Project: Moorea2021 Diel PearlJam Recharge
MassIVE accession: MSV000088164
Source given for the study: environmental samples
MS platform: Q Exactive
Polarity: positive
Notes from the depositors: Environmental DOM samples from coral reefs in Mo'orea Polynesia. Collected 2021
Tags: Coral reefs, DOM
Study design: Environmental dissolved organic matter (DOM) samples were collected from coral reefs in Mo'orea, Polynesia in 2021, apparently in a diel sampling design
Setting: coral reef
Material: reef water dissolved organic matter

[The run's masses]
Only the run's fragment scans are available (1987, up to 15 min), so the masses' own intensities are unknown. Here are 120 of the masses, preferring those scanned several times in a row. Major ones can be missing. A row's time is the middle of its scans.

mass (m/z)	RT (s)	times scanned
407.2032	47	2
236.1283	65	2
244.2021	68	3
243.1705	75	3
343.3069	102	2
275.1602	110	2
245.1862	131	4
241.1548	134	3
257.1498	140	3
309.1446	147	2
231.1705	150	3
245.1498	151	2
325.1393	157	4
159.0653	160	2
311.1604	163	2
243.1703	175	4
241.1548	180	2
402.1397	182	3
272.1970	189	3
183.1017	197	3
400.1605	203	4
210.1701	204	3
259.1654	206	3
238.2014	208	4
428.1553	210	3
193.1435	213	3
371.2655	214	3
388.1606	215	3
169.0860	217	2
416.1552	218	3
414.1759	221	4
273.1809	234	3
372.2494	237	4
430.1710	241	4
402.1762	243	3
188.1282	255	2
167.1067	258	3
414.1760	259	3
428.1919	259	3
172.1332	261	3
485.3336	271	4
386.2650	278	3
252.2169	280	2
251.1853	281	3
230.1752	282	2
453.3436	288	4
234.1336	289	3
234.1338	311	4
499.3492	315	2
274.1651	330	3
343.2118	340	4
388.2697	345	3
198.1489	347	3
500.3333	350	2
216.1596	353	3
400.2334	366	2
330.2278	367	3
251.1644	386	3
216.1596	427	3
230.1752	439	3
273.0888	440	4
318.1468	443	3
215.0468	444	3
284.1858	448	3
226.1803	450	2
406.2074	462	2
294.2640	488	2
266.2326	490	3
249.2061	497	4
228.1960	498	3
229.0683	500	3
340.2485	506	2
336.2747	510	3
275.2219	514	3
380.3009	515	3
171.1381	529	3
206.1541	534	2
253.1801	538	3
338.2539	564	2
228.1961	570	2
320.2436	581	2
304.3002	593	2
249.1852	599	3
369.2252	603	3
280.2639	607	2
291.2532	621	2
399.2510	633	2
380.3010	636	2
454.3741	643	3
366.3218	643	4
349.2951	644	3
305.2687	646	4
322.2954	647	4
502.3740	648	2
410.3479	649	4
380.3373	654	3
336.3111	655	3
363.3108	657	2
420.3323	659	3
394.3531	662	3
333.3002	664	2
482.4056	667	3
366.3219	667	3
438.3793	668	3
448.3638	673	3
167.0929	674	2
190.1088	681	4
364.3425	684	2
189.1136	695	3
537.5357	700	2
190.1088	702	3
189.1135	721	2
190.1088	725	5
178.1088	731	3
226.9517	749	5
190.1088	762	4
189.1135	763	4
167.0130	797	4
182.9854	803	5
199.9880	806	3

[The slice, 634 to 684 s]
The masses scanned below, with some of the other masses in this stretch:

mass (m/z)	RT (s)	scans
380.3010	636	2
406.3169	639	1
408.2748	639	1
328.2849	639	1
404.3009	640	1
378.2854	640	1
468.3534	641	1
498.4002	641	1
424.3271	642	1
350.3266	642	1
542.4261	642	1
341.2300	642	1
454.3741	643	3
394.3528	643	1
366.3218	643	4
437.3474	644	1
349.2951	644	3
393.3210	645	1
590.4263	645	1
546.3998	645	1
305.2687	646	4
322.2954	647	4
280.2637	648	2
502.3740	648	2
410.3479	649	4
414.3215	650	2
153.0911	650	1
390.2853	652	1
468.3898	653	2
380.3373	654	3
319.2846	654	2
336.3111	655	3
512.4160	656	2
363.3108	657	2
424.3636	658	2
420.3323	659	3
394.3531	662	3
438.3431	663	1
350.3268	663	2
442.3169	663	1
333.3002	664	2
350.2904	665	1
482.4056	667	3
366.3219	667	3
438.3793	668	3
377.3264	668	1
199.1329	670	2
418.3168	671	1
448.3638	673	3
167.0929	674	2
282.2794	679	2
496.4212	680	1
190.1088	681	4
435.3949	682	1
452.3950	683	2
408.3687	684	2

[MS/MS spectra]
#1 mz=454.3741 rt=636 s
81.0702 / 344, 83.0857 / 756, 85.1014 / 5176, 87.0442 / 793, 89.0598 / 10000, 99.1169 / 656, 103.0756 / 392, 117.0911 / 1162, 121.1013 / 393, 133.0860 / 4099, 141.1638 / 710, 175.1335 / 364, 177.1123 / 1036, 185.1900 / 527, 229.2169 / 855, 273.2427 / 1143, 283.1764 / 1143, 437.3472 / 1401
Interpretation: [M+NH4]+ of C23H48O7; a weak lead is CCCCCCCCCCCOCCOCCOCCOCCOCCOCCO or something close to it. Class: Organooxygen compounds.
Annotated peaks:
m/z 83.0857 C6H11+
m/z 85.1014 C6H13+
m/z 87.0442 C4H7O2+
m/z 89.0598 C4H9O2+
m/z 99.1169 C7H15+
m/z 117.0911 C6H13O2+
m/z 133.0860 C6H13O3+
m/z 141.1638 C10H21+
m/z 177.1123 C8H17O4+
m/z 185.1900 C12H25O+
m/z 229.2169 C14H29O2+
m/z 283.1764 C12H27O7+
m/z 437.3472 C23H49O7+ (NH3 lost)

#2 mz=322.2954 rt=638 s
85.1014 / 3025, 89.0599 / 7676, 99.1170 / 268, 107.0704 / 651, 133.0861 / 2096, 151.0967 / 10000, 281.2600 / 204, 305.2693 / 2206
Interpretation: [M+NH4]+ of C17H36O4; a weak lead is 2-[2-(2-undecoxyethoxy)ethoxy]ethanol, CCCCCCCCCCCOCCOCCOCCO or something close to it. Class: Organooxygen compounds.
Annotated peaks:
m/z 85.1014 C6H13+
m/z 107.0704 C4H11O3+
m/z 151.0967 C6H15O4+
m/z 305.2693 C17H37O4+ (NH3 lost)

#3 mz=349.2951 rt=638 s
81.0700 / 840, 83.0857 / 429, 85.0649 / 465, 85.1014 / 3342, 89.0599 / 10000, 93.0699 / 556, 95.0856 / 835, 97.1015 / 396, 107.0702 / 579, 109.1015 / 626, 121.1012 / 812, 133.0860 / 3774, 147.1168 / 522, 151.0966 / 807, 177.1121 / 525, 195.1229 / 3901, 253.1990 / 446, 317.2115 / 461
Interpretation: [M+H]+ of C19H40O5; a weak lead is 2-[2-[2-(2-undecoxyethoxy)ethoxy]ethoxy]ethanol, CCCCCCCCCCCOCCOCCOCCOCCO or something close to it. Class: Organooxygen compounds.
Annotated peaks:
m/z 81.0700 C6H9+
m/z 83.0857 C6H11+
m/z 85.0649 C5H9O+
m/z 85.1014 C6H13+
m/z 93.0699 C7H9+
m/z 95.0856 C7H11+
m/z 107.0702 C4H11O3+
m/z 109.1015 C8H13+
m/z 121.1012 C9H13+
m/z 147.1168 C11H15+
m/z 151.0966 C6H15O4+
m/z 195.1229 C8H19O5+

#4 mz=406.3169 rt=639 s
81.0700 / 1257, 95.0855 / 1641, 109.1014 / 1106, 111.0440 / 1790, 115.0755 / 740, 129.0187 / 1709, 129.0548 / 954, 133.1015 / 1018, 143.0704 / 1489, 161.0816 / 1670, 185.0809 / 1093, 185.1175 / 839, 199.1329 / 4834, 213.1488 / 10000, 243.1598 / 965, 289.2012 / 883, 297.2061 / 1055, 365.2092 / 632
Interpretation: Ion C21H44NO6+, likely [M+NH4]+ of C21H40O6; structure open.
Annotated peaks:
m/z 81.0700 C6H9+
m/z 95.0855 C7H11+
m/z 109.1014 C8H13+
m/z 111.0440 C6H7O2+
m/z 115.0755 C6H11O2+
m/z 129.0187 C5H5O4+
m/z 129.0548 C6H9O3+
m/z 133.1015 C10H13+
m/z 143.0704 C7H11O3+
m/z 161.0816 C7H13O4+
m/z 185.0809 C9H13O4+
m/z 185.1175 C10H17O3+
m/z 199.1329 C11H19O3+
m/z 213.1488 C12H21O3+
m/z 289.2012 C15H29O5+

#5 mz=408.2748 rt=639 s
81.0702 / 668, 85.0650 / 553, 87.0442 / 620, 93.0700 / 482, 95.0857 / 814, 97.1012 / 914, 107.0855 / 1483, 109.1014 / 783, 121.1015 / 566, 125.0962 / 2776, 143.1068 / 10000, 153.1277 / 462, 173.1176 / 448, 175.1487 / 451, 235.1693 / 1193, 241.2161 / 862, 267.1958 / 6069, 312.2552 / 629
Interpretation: The ion is C23H38NO5+.
Annotated peaks:
m/z 81.0702 C6H9+
m/z 85.0650 C5H9O+
m/z 87.0442 C4H7O2+
m/z 93.0700 C7H9+
m/z 95.0857 C7H11+
m/z 97.1012 C7H13+
m/z 107.0855 C8H11+
m/z 109.1014 C8H13+
m/z 121.1015 C9H13+
m/z 125.0962 C8H13O+
m/z 143.1068 C8H15O2+
m/z 153.1277 C10H17O+
m/z 173.1176 C9H17O3+
m/z 175.1487 C13H19+
m/z 235.1693 C15H23O2+
m/z 241.2161 C15H29O2+
m/z 267.1958 C16H27O3+

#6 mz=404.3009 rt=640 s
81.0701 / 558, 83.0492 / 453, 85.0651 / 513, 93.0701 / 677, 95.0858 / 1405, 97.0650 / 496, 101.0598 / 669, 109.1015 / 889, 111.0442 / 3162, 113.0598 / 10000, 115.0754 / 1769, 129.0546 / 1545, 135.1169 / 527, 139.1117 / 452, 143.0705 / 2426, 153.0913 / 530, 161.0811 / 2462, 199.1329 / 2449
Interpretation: Ion C21H42NO6+, likely [M+NH4]+ of C21H38O6; structure open.
Annotated peaks:
m/z 81.0701 C6H9+
m/z 83.0492 C5H7O+
m/z 85.0651 C5H9O+
m/z 93.0701 C7H9+
m/z 95.0858 C7H11+
m/z 97.0650 C6H9O+
m/z 101.0598 C5H9O2+
m/z 109.1015 C8H13+
m/z 111.0442 C6H7O2+
m/z 113.0598 C6H9O2+
m/z 115.0754 C6H11O2+
m/z 129.0546 C6H9O3+
m/z 135.1169 C10H15+
m/z 139.1117 C9H15O+
m/z 143.0705 C7H11O3+
m/z 153.0913 C9H13O2+
m/z 161.0811 C7H13O4+
m/z 199.1329 C11H19O3+

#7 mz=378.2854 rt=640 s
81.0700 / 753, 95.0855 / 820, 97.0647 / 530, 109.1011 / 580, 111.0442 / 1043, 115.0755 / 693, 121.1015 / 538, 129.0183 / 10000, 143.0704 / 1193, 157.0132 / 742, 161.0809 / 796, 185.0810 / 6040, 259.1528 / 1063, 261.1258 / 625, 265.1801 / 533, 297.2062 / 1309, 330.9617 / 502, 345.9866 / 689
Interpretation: Ion C19H40NO6+, likely [M+NH4]+ of C19H36O6; structure open.
Annotated peaks:
m/z 81.0700 C6H9+
m/z 95.0855 C7H11+
m/z 97.0647 C6H9O+
m/z 109.1011 C8H13+
m/z 111.0442 C6H7O2+
m/z 115.0755 C6H11O2+
m/z 121.1015 C9H13+
m/z 129.0183 C5H5O4+
m/z 143.0704 C7H11O3+
m/z 161.0809 C7H13O4+
m/z 185.0810 C9H13O4+
m/z 265.1801 C16H25O3+
m/z 297.2062 C17H29O4+

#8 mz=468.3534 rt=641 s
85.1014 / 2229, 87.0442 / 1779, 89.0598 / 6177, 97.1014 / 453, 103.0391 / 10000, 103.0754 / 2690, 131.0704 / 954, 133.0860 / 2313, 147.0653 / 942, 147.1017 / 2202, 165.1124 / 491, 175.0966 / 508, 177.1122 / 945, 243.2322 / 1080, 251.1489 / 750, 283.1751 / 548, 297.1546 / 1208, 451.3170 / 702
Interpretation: [M+NH4]+ of C23H46O8; a weak lead is CCCCCCCCCCCOCCOCCOCCOCCOCCOCC(=O)O or something close to it.
Annotated peaks:
m/z 85.1014 C6H13+
m/z 87.0442 C4H7O2+
m/z 89.0598 C4H9O2+
m/z 97.1014 C7H13+
m/z 103.0391 C4H7O3+
m/z 103.0754 C5H11O2+
m/z 131.0704 C6H11O3+
m/z 133.0860 C6H13O3+
m/z 147.0653 C6H11O4+
m/z 147.1017 C7H15O3+
m/z 165.1124 C7H17O4+
m/z 175.0966 C8H15O4+
m/z 177.1122 C8H17O4+
m/z 243.2322 C15H31O2+
m/z 251.1489 C11H23O6+
m/z 283.1751 C12H27O7+
m/z 297.1546 C12H25O8+

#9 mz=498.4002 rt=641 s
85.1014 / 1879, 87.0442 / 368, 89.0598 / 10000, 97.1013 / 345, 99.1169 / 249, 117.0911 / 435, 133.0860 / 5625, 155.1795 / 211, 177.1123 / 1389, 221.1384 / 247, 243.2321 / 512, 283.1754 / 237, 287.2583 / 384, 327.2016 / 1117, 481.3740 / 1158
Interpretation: [M+NH4]+ of C25H52O8; a weak lead is CCCCCCCCCCCOCCOCCOCCOCCOCCOCCOCCO or something close to it. Class: Organooxygen compounds.
Annotated peaks:
m/z 85.1014 C6H13+
m/z 89.0598 C4H9O2+
m/z 117.0911 C6H13O2+
m/z 133.0860 C6H13O3+
m/z 177.1123 C8H17O4+
m/z 243.2321 C15H31O2+
m/z 327.2016 C14H31O8+
m/z 481.3740 C25H53O8+ (NH3 lost)

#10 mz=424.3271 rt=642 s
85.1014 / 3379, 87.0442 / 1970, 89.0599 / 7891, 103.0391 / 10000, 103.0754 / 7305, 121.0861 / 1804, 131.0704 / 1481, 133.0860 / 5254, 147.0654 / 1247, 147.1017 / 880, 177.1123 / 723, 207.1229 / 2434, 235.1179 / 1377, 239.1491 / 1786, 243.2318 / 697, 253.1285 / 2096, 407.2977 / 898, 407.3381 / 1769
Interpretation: Ion C21H46NO7+, likely [M+NH4]+ of C21H42O7; structure open.
Annotated peaks:
m/z 85.1014 C6H13+
m/z 87.0442 C4H7O2+
m/z 89.0599 C4H9O2+
m/z 103.0391 C4H7O3+
m/z 103.0754 C5H11O2+
m/z 121.0861 C5H13O3+
m/z 131.0704 C6H11O3+
m/z 133.0860 C6H13O3+
m/z 147.0654 C6H11O4+
m/z 147.1017 C7H15O3+
m/z 177.1123 C8H17O4+
m/z 207.1229 C9H19O5+
m/z 239.1491 C10H23O6+
m/z 243.2318 C15H31O2+
m/z 253.1285 C10H21O7+
Chance of each structure for C21H42O7 [M+NH4]+:
CCCCCCCCCCCOCCOCCOCCOCCOCC(=O)O (0.50)
other (0.50)

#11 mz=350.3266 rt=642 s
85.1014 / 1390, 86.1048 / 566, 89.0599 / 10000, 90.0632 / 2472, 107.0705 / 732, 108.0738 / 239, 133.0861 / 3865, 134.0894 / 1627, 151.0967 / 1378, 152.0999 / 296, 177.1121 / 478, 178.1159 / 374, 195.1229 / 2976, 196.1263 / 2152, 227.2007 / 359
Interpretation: Ion C19H44NO4+, likely [M+NH4]+ of C19H40O4; structure open. Class: Organooxygen compounds.
Annotated peaks:
m/z 85.1014 C6H13+
m/z 107.0705 C4H11O3+
m/z 151.0967 C6H15O4+
Chance of each structure for C19H40O4 [M+NH4]+:
2-[2-(2-tridecoxyethoxy)ethoxy]ethanol, CCCCCCCCCCCCCOCCOCCOCCO (0.45)
other (0.55)

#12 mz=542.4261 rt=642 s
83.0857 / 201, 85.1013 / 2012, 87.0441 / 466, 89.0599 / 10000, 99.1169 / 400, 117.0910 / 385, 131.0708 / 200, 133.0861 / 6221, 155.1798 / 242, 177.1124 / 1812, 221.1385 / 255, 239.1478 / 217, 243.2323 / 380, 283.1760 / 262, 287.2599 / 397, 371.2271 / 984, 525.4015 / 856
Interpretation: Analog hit: Polidocanol | CCCCCCCCCCCCOCCOCCOCCOCCOCCOCCOCCOCCOCCO | [M+NH4]+ | delta -58.0419 | -C3H6O. 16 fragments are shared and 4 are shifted. Formula C27H56O9, [M+NH4]+. Treat the relationship as a lead only.
Annotated peaks:
m/z 83.0857 C6H11+
m/z 85.1013 C6H13+
m/z 87.0441 C4H7O2+
m/z 89.0599 C4H9O2+
m/z 99.1169 C7H15+
m/z 117.0910 C6H13O2+
m/z 131.0708 C6H11O3+
m/z 133.0861 C6H13O3+
m/z 155.1798 C11H23+
m/z 177.1124 C8H17O4+
m/z 221.1385 C10H21O5+
m/z 243.2323 C15H31O2+
m/z 283.1760 C12H27O7+
m/z 371.2271 C16H35O9+
m/z 525.4015 C27H57O9+ (NH3 lost)

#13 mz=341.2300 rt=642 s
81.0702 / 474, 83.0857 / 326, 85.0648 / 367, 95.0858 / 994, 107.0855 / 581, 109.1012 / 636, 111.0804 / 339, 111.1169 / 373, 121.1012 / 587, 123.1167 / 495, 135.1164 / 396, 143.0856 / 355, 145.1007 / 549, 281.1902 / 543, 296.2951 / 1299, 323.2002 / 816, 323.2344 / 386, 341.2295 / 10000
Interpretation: Ion C17H34NaO5+, likely [M+Na]+ of C17H34O5; structure open. This ion alone may not settle the call.
Annotated peaks:
m/z 81.0702 C6H9+
m/z 83.0857 C6H11+
m/z 85.0648 C5H9O+
m/z 95.0858 C7H11+
m/z 107.0855 C8H11+
m/z 109.1012 C8H13+
m/z 111.0804 C7H11O+
m/z 111.1169 C8H15+
m/z 121.1012 C9H13+
m/z 123.1167 C9H15+
m/z 135.1164 C10H15+
m/z 143.0856 C11H11+
m/z 145.1007 C11H13+
m/z 341.2295 C17H34NaO5+ precursor

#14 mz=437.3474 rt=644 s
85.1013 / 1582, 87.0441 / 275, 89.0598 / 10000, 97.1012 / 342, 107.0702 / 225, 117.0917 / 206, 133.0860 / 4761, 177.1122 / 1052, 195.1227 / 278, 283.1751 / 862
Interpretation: Appears at about the same time as scan 1, and the two masses fit one molecule, C23H48O7, as [M+NH4]+ there and [M+H]+ here. [M+H]+ of C23H48O7; a weak lead is CCCCCCCCCCCOCCOCCOCCOCCOCCOCCO or something close to it. Class: Organooxygen compounds.
Annotated peaks:
m/z 85.1013 C6H13+
m/z 89.0598 C4H9O2+
m/z 133.0860 C6H13O3+
m/z 177.1122 C8H17O4+
m/z 283.1751 C12H27O7+

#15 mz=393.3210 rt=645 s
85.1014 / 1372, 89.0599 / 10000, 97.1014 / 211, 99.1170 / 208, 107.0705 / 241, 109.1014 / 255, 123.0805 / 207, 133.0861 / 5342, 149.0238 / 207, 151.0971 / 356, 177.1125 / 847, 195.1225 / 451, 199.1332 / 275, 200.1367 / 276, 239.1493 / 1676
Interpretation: [M+H]+ of C21H44O6; a weak lead is 2-[2-[2-[2-(2-undecoxyethoxy)ethoxy]ethoxy]ethoxy]ethanol, CCCCCCCCCCCOCCOCCOCCOCCOCCO or something close to it. Class: Organooxygen compounds.
Annotated peaks:
m/z 85.1014 C6H13+
m/z 195.1225 C8H19O5+
m/z 239.1493 C10H23O6+

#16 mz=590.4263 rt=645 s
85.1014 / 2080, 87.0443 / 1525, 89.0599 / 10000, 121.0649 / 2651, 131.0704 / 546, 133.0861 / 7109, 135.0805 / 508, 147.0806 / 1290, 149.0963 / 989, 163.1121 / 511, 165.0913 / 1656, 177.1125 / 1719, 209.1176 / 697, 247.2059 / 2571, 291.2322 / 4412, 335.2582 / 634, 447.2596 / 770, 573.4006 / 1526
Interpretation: [M+NH4]+ of C31H56O9; a weak lead is CCCCCCCCCc1ccc(OCCOCCOCCOCCOCCOCCOCCOCCO)cc1 or something close to it. Class: Phenol ethers.
Annotated peaks:
m/z 85.1014 C6H13+
m/z 87.0443 C4H7O2+
m/z 121.0649 C8H9O+
m/z 131.0704 C6H11O3+
m/z 135.0805 C9H11O+
m/z 147.0806 C10H11O+
m/z 149.0963 C10H13O+
m/z 163.1121 C11H15O+
m/z 165.0913 C10H13O2+
m/z 209.1176 C12H17O3+
m/z 247.2059 C17H27O+
m/z 291.2322 C19H31O2+
m/z 447.2596 C22H39O9+
m/z 573.4006 C31H57O9+ (NH3 lost)
Chance of each structure for C31H56O9 [M+NH4]+:
CCCCCCCCCc1ccc(OCCOCCOCCOCCOCCOCCOCCOCCO)cc1 (0.30)
CCCCCCC(C)(C)c1ccc(OCCOCCOCCOCCOCCOCCOCCOCCO)cc1 (0.20)
other (0.50)

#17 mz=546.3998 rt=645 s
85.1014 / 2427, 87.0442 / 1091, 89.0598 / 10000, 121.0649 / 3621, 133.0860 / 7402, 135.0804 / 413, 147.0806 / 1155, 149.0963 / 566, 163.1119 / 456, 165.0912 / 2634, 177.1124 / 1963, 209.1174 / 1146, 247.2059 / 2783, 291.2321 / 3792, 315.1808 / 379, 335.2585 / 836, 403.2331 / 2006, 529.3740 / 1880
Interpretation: [M+NH4]+ of C29H52O8; a weak lead is CCCCCCCCCc1ccc(OCCOCCOCCOCCOCCOCCOCCO)cc1 or something close to it. Class: Benzene and substituted derivatives.
Annotated peaks:
m/z 85.1014 C6H13+
m/z 87.0442 C4H7O2+
m/z 121.0649 C8H9O+
m/z 135.0804 C9H11O+
m/z 147.0806 C10H11O+
m/z 149.0963 C10H13O+
m/z 163.1119 C11H15O+
m/z 165.0912 C10H13O2+
m/z 209.1174 C12H17O3+
m/z 247.2059 C17H27O+
m/z 291.2321 C19H31O2+
m/z 403.2331 C20H35O8+
m/z 529.3740 C29H53O8+ (NH3 lost)
Chance of each structure for C29H52O8 [M+NH4]+:
CCCCCCCCCc1ccc(OCCOCCOCCOCCOCCOCCOCCO)cc1 (0.22)
CCCCCCC(C)(C)c1ccc(OCCOCCOCCOCCOCCOCCOCCO)cc1 (0.18)
other (0.60)

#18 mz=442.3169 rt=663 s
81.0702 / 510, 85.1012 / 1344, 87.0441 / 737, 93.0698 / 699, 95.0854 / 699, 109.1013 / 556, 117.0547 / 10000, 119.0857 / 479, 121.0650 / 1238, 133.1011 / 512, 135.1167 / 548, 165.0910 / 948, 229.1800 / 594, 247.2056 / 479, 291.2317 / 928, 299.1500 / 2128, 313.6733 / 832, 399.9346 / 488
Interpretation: The ion is C24H44NO6+.
Annotated peaks:
m/z 81.0702 C6H9+
m/z 85.1012 C6H13+
m/z 87.0441 C4H7O2+
m/z 93.0698 C7H9+
m/z 95.0854 C7H11+
m/z 109.1013 C8H13+
m/z 117.0547 C5H9O3+
m/z 119.0857 C9H11+
m/z 121.0650 C8H9O+
m/z 133.1011 C10H13+
m/z 135.1167 C10H15+
m/z 165.0910 C10H13O2+
m/z 229.1800 C13H25O3+
m/z 247.2056 C17H27O+
m/z 291.2317 C19H31O2+
m/z 299.1500 C15H23O6+

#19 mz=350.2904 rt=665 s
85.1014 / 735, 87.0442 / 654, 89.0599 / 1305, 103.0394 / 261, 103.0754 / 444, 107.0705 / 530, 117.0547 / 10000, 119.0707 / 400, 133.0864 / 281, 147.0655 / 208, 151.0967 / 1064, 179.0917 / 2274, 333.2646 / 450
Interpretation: Ion C18H40NO5+, likely [M+NH4]+ of C18H36O5; structure open. Class: Carboxylic acids and derivatives.
Annotated peaks:
m/z 85.1014 C6H13+
m/z 87.0442 C4H7O2+
m/z 103.0754 C5H11O2+
m/z 107.0705 C4H11O3+
m/z 117.0547 C5H9O3+
m/z 119.0707 C5H11O3+
m/z 151.0967 C6H15O4+
m/z 179.0917 C7H15O5+
m/z 333.2646 C18H37O5+ (NH3 lost)
Chance of each structure for C18H36O5 [M+NH4]+:
CCCCCCCCCCCOCCOCCOCC(=O)OC (in silico) (0.08)
CCCCCCCCCCCOCCOCCOCCOC=O (in silico) (0.04)
other (0.88)

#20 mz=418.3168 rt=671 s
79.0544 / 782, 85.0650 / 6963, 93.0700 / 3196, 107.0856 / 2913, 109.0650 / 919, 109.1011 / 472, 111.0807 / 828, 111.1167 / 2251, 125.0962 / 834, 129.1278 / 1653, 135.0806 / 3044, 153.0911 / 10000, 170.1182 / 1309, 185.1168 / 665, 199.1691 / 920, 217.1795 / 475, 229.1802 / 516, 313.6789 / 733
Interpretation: Ion C22H44NO6+, likely [M+NH4]+ of C22H40O6; structure open.
Annotated peaks:
m/z 79.0544 C6H7+
m/z 85.0650 C5H9O+
m/z 93.0700 C7H9+
m/z 107.0856 C8H11+
m/z 109.0650 C7H9O+
m/z 109.1011 C8H13+
m/z 111.0807 C7H11O+
m/z 111.1167 C8H15+
m/z 125.0962 C8H13O+
m/z 129.1278 C8H17O+
m/z 135.0806 C9H11O+
m/z 153.0911 C9H13O2+
m/z 170.1182 C9H16NO2+
m/z 185.1168 C10H17O3+
m/z 199.1691 C12H23O2+
m/z 217.1795 C12H25O3+
m/z 229.1802 C13H25O3+

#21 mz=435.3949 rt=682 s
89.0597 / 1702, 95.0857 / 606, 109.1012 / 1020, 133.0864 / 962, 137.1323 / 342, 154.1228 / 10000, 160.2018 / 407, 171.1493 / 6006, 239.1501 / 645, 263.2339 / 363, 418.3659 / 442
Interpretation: The ion is C27H51N2O2+.
Annotated peaks:
m/z 95.0857 C7H11+
m/z 109.1012 C8H13+
m/z 154.1228 C9H16NO+
m/z 171.1493 C9H19N2O+

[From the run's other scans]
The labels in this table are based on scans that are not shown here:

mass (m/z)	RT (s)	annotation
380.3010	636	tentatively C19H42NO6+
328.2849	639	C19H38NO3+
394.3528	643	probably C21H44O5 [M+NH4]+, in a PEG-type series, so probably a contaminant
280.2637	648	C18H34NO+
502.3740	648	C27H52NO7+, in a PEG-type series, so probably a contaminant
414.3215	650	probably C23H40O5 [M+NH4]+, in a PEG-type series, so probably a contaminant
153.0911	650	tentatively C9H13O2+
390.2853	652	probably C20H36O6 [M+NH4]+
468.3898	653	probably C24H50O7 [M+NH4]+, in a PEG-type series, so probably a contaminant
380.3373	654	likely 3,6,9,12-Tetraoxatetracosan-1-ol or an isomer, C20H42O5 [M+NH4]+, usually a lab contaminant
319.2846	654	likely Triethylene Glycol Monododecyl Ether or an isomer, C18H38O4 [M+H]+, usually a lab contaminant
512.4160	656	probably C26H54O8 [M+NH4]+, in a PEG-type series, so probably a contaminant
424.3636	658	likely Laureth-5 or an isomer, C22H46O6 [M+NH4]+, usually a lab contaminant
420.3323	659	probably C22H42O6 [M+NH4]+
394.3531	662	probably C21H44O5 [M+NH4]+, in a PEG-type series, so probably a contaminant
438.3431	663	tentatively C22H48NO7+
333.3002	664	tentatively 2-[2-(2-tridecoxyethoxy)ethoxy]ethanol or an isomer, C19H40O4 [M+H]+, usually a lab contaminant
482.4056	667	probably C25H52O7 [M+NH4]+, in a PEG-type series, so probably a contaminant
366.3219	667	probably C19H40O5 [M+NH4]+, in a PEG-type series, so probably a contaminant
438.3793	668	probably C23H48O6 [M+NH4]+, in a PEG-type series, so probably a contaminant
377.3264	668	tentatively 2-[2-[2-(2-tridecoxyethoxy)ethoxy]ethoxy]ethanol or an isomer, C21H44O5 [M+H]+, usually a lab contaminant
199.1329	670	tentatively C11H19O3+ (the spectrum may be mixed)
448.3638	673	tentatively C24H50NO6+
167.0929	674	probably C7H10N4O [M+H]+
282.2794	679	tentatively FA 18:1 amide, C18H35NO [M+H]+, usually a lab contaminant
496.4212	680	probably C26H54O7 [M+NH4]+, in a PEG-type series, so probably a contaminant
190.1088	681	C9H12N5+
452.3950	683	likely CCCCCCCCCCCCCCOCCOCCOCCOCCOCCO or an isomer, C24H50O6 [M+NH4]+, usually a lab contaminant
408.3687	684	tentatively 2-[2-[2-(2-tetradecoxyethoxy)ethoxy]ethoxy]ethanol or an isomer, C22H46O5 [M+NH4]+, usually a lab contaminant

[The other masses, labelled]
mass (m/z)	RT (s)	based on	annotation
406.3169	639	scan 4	probably C21H40O6 [M+NH4]+
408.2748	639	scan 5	C23H38NO5+
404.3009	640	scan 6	probably C21H38O6 [M+NH4]+
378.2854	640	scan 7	probably C19H36O6 [M+NH4]+
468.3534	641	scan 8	tentatively CCCCCCCCCCCOCCOCCOCCOCCOCCOCC(=O)O or an isomer, C23H46O8 [M+NH4]+, usually a lab contaminant
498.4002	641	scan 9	tentatively CCCCCCCCCCCOCCOCCOCCOCCOCCOCCOCCO or an isomer, C25H52O8 [M+NH4]+, usually a lab contaminant
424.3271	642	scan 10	probably C21H42O7 [M+NH4]+
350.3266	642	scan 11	probably C19H40O4 [M+NH4]+, in a PEG-type series, so probably a contaminant
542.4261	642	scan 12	probably C27H56O9 [M+NH4]+, in a PEG-type series, so probably a contaminant
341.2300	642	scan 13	probably C17H34O5 [M+Na]+
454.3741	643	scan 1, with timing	probably [M+NH4]+ of the molecule that gives 437.3474 (tentatively CCCCCCCCCCCOCCOCCOCCOCCOCCOCCO or an isomer), usually a lab contaminant
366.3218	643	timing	probably [M+NH4]+ of the molecule that gives 349.2951 (C19H40O5), usually a lab contaminant
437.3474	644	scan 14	tentatively CCCCCCCCCCCOCCOCCOCCOCCOCCOCCO or an isomer, C23H48O7 [M+H]+, usually a lab contaminant
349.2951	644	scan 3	tentatively 2-[2-[2-(2-undecoxyethoxy)ethoxy]ethoxy]ethanol or an isomer, C19H40O5 [M+H]+, usually a lab contaminant
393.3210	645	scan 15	tentatively 2-[2-[2-[2-(2-undecoxyethoxy)ethoxy]ethoxy]ethoxy]ethanol or an isomer, C21H44O6 [M+H]+, usually a lab contaminant
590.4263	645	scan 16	tentatively CCCCCCCCCc1ccc(OCCOCCOCCOCCOCCOCCOCCOCCO)cc1 or an isomer, C31H56O9 [M+NH4]+, usually a lab contaminant
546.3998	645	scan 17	tentatively CCCCCCCCCc1ccc(OCCOCCOCCOCCOCCOCCOCCO)cc1 or an isomer, C29H52O8 [M+NH4]+, usually a lab contaminant
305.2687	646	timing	probably [M+H]+ of the molecule that gives 322.2954 (tentatively 2-[2-(2-undecoxyethoxy)ethoxy]ethanol or an isomer), usually a lab contaminant
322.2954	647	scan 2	tentatively 2-[2-(2-undecoxyethoxy)ethoxy]ethanol or an isomer, C17H36O4 [M+NH4]+, usually a lab contaminant
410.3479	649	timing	probably [M+NH4]+ of the molecule that gives 393.3210 (C21H44O6), usually a lab contaminant
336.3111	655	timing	probably [M+NH4]+ of the molecule that gives 319.2846 (likely Triethylene Glycol Monododecyl Ether or an isomer), usually a lab contaminant
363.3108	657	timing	probably [M+H]+ of the molecule that gives 380.3373 (likely 3,6,9,12-Tetraoxatetracosan-1-ol or an isomer), usually a lab contaminant
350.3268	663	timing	probably [M+NH4]+ of the molecule that gives 333.3002 (tentatively 2-[2-(2-tridecoxyethoxy)ethoxy]ethanol or an isomer), usually a lab contaminant
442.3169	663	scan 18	C24H44NO6+
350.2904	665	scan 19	probably C18H36O5 [M+NH4]+
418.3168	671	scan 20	probably C22H40O6 [M+NH4]+
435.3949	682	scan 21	C27H51N2O2+

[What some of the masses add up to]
- At 644 s, 2 masses probably come from one molecule, tentatively CCCCCCCCCCCOCCOCCOCCOCCOCCOCCO or an isomer (C23H48O7), usually a lab contaminant: 437.3474 [M+H]+ and 454.3741 [M+NH4]+.
- At 644 s, 2 masses probably come from one molecule, tentatively 2-[2-[2-(2-undecoxyethoxy)ethoxy]ethoxy]ethanol or an isomer (C19H40O5), usually a lab contaminant: 349.2951 [M+H]+ and 366.3218 [M+NH4]+.
- At 645 s, 2 masses probably come from one molecule, tentatively 2-[2-[2-[2-(2-undecoxyethoxy)ethoxy]ethoxy]ethoxy]ethanol or an isomer (C21H44O6), usually a lab contaminant: 393.3210 [M+H]+ and 410.3479 [M+NH4]+.
- At 647 s, 2 masses probably come from one molecule, tentatively 2-[2-(2-undecoxyethoxy)ethoxy]ethanol or an isomer (C17H36O4), usually a lab contaminant: 322.2954 [M+NH4]+ and 305.2687 [M+H]+.
- At 654 s, 2 masses probably come from one molecule, likely 3,6,9,12-Tetraoxatetracosan-1-ol or an isomer (C20H42O5), usually a lab contaminant: 380.3373 [M+NH4]+ and 363.3108 [M+H]+.
- At 654 s, 2 masses probably come from one molecule, likely Triethylene Glycol Monododecyl Ether or an isomer (C18H38O4), usually a lab contaminant: 319.2846 [M+H]+ and 336.3111 [M+NH4]+.
- At 664 s, 2 masses probably come from one molecule, tentatively 2-[2-(2-tridecoxyethoxy)ethoxy]ethanol or an isomer (C19H40O4), usually a lab contaminant: 333.3002 [M+H]+ and 350.3268 [M+NH4]+.